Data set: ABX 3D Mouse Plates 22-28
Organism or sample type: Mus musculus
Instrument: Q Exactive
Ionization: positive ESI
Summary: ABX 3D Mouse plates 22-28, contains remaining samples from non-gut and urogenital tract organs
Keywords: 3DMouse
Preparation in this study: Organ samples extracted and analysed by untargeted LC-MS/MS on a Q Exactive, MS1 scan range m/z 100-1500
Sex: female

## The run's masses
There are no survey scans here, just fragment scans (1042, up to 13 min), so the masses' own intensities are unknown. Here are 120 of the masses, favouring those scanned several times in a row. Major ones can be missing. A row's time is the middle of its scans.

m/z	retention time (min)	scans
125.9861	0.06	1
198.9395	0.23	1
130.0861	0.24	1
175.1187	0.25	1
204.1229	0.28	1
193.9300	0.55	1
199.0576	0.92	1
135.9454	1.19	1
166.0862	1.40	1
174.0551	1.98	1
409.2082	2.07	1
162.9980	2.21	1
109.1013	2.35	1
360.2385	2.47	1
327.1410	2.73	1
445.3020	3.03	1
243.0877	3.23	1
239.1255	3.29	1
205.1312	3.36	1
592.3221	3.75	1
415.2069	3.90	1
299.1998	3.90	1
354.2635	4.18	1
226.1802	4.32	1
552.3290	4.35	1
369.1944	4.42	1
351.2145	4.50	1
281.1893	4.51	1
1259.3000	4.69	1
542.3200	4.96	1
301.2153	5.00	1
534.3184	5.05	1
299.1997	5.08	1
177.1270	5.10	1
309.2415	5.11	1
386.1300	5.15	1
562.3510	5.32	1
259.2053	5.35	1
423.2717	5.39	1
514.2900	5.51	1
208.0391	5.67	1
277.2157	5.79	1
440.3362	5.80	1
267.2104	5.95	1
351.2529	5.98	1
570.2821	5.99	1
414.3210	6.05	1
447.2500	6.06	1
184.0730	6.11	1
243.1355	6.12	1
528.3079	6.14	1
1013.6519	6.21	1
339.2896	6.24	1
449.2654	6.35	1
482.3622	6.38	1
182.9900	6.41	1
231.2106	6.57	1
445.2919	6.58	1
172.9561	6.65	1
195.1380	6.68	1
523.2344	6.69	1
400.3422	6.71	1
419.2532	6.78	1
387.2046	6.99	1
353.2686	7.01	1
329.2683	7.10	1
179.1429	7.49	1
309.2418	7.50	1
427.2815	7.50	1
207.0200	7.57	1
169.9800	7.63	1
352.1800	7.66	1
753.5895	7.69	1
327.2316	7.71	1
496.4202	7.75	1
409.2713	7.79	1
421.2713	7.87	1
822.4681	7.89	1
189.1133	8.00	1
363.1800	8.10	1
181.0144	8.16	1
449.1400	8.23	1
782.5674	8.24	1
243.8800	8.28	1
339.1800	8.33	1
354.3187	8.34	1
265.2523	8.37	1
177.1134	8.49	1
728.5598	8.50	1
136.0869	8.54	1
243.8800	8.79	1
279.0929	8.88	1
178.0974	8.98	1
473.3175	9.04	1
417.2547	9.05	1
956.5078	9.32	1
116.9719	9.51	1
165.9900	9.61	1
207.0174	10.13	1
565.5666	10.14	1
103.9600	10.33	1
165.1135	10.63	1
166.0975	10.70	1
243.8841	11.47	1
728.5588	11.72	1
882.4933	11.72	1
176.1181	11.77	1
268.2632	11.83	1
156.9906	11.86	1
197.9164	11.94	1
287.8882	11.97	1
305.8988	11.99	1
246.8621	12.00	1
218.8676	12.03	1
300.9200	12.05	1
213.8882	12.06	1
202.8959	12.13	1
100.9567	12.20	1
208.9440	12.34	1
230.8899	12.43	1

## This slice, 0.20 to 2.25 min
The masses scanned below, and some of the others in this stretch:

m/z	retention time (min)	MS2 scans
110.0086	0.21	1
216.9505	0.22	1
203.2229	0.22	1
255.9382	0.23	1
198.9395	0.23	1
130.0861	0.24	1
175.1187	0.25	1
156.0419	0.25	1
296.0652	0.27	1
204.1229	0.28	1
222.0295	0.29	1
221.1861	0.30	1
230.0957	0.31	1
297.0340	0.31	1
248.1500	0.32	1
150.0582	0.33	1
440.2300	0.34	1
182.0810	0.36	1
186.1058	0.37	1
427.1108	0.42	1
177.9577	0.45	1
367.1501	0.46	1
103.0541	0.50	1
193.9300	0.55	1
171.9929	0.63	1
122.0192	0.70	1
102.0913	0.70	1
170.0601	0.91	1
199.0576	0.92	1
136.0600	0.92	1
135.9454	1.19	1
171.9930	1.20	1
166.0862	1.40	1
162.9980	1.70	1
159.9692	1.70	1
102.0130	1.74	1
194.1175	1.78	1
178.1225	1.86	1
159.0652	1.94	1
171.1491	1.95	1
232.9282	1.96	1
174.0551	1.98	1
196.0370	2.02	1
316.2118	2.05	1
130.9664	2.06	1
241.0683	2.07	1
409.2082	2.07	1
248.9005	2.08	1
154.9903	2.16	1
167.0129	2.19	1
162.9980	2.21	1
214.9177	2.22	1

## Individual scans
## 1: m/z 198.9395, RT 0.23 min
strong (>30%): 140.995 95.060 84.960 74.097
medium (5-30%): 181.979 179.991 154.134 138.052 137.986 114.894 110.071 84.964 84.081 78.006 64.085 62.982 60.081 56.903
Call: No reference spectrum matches. No formula scored well.

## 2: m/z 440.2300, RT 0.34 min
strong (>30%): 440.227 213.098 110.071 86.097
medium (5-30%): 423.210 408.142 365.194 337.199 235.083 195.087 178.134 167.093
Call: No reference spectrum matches. No formula scored well. Fragments with one fitting formula: 110.071 C5H8N3+, 86.097 C5H12N+.

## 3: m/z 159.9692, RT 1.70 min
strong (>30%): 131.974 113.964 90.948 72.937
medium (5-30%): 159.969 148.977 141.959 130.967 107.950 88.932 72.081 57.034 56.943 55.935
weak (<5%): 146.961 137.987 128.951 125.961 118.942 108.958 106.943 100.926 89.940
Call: Reads as inorganic or metal-containing ion.

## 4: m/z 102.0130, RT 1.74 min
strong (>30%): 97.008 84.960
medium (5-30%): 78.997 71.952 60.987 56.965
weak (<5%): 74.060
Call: Reads as inorganic or metal-containing ion.

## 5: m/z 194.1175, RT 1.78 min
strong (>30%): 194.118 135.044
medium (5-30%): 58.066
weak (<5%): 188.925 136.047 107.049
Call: Tentatively (4-carboxyphenyl)methyl-trimethylazanium, C[N+](C)(C)Cc1ccc(C(=O)O)cc1 (C11H16NO2, [M]+).
Structure candidates for C11H16NO2 [M]+, most likely first: 0.58 (4-carboxyphenyl)methyl-trimethylazanium, C[N+](C)(C)Cc1ccc(C(=O)O)cc1 | 0.06 (3-carboxyphenyl)methyl-trimethylazanium, C[N+](C)(C)Cc1cccc(C(=O)O)c1 | 0.36 not listed

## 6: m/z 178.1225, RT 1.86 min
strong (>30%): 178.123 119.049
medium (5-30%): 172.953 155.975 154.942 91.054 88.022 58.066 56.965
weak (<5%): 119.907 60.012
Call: Composition C11H16NO+; not identified further. This scan alone may not settle the call.
Structure candidates for C11H16NO [M]+, most likely first: 0.25 (2-formylphenyl)methyl-trimethylazanium, C[N+](C)(C)Cc1ccccc1C=O | 0.20 (3-formylphenyl)methyl-trimethylazanium, C[N+](C)(C)Cc1cccc(C=O)c1 | 0.09 trimethyl(phenacyl)azanium, C[N+](C)(C)CC(=O)c1ccccc1 | 0.46 not listed

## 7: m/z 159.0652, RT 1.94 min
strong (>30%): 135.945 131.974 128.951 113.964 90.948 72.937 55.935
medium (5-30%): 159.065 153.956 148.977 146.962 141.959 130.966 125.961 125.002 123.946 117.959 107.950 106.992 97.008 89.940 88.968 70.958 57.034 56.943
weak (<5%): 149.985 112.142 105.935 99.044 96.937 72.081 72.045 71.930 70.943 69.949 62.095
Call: Tentative composition C7H11O4+. This scan alone may not settle the call. Much of the strong signal is not assigned to this ion.

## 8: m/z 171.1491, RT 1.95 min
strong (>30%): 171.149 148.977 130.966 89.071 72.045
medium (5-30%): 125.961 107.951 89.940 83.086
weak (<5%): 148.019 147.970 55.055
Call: Fragment formulas: 89.071 C3H9N2O+, 83.086 C6H11+, 72.045 C3H6NO+. Tentatively 3-Cyclohexyl-1,1-dimethylurea, CN(C)C(=O)NC1CCCCC1 (C9H18N2O, [M+H]+).

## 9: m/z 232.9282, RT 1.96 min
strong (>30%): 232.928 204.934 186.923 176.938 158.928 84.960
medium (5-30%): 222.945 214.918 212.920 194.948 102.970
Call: Reads as inorganic or metal-containing ion.

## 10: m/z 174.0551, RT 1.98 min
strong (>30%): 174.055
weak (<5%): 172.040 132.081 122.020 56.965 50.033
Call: Tentative composition C10H8NO2+. This scan alone may not settle the call.

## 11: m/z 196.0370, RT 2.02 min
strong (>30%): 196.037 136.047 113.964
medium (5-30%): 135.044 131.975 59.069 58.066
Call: Tentative composition C10H7NNaO2+. This ion alone may not settle the call.

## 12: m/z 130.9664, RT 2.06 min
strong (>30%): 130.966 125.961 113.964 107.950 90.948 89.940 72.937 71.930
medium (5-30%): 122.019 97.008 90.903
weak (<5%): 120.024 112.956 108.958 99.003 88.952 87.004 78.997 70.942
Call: Reads as inorganic or metal-containing ion.

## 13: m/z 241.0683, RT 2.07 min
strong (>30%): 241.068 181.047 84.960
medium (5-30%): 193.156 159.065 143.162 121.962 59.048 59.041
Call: Assigned ions: 181.047 C7H10NaO4+, 159.065 C7H11O4+, 59.048 C3H7O+. Tentatively triacetin, CC(=O)OCC(COC(C)=O)OC(C)=O (C9H14O6, [M+Na]+).
Structure candidates for C9H14O6 [M+Na]+, most likely first: 0.55 triacetin, CC(=O)OCC(COC(C)=O)OC(C)=O | 0.04 dimethyl 3-acetyloxypentanedioate, COC(=O)CC(CC(=O)OC)OC(C)=O | 0.41 not listed

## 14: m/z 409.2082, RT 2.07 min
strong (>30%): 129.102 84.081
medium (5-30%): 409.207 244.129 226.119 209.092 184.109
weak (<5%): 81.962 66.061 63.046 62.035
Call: Fragments: 244.129 C10H18N3O4+, 226.119 C10H16N3O3+, 209.092 C10H13N2O3+, 184.109 C8H14N3O2+, 129.102 C6H13N2O+, 84.081 C5H10N+. Likely Asp-Lys-Phe, NCCCCC(NC(=O)C(N)CC(=O)O)C(=O)NC(Cc1ccccc1)C(=O)O or a close isomer (C19H28N4O6, [M+H]+). Class: Polypeptides.

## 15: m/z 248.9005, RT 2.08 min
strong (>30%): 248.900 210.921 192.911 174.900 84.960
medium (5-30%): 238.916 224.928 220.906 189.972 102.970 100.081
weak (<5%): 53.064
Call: Reads as inorganic or metal-containing ion.

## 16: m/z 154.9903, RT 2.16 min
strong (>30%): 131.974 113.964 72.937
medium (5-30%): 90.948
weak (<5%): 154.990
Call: Reads as inorganic or metal-containing ion.

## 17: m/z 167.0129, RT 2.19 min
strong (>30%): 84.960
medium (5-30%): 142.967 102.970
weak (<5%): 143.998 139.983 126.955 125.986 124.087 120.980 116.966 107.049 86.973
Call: Reads as inorganic or metal-containing ion.

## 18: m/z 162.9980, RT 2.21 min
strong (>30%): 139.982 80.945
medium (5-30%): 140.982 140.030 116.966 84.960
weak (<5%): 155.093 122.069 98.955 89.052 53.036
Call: Reads as inorganic or metal-containing ion.

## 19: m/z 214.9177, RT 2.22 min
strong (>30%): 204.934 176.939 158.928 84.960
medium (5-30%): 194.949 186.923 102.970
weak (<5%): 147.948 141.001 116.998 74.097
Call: Reads as inorganic or metal-containing ion.

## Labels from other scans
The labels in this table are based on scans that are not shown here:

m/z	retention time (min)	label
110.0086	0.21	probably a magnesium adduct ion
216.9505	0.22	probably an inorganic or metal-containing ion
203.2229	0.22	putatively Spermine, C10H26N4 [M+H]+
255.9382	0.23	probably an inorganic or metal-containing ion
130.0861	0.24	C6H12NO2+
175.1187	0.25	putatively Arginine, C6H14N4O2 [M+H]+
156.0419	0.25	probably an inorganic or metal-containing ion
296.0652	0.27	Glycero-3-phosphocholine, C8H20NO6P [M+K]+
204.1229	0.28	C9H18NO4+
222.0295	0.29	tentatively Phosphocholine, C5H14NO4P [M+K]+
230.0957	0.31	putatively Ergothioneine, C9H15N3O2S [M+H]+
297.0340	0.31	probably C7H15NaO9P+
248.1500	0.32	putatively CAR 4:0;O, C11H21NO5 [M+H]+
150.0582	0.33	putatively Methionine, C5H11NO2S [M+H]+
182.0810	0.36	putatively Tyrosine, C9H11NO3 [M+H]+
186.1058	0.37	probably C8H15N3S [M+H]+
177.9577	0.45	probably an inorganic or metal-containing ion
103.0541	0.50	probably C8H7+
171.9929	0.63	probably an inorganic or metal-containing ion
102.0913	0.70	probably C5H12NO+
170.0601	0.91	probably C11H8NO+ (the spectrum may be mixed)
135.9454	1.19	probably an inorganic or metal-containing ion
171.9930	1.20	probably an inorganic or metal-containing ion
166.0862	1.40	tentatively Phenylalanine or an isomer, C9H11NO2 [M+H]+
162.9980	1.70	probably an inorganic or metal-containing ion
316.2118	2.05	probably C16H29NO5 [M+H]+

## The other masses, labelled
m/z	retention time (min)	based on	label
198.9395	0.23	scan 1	no label
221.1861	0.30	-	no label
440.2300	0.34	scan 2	no label
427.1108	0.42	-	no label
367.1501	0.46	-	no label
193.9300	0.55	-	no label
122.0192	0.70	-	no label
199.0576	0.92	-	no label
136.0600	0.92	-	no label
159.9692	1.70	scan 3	probably an inorganic or metal-containing ion
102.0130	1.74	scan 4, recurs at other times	probably an inorganic or metal-containing ion (perhaps background, or a peak's tail)
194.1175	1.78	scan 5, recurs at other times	tentatively (4-carboxyphenyl)methyl-trimethylazanium, C11H16NO2 [M]+, usually a lab contaminant (perhaps background, or a peak's tail)
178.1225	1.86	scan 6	probably C11H16NO+
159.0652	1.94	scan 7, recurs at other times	tentatively C7H11O4+ (the spectrum may be mixed) (perhaps background, or a peak's tail)
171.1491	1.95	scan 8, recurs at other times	tentatively 3-Cyclohexyl-1,1-dimethylurea, C9H18N2O [M+H]+ (perhaps background, or a peak's tail)
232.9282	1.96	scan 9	probably an inorganic or metal-containing ion
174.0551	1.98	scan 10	tentatively C10H8NO2+
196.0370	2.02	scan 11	tentatively C10H7NNaO2+
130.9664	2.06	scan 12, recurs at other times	probably an inorganic or metal-containing ion (perhaps background, or a peak's tail)
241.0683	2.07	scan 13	tentatively triacetin, C9H14O6 [M+Na]+
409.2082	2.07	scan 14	likely Asp-Lys-Phe or an isomer, C19H28N4O6 [M+H]+
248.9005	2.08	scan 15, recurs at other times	probably an inorganic or metal-containing ion (perhaps background, or a peak's tail)
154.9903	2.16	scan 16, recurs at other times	probably an inorganic or metal-containing ion (perhaps background, or a peak's tail)
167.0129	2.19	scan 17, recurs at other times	probably an inorganic or metal-containing ion (perhaps background, or a peak's tail)
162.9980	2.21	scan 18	probably an inorganic or metal-containing ion
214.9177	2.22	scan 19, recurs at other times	probably an inorganic or metal-containing ion (perhaps background, or a peak's tail)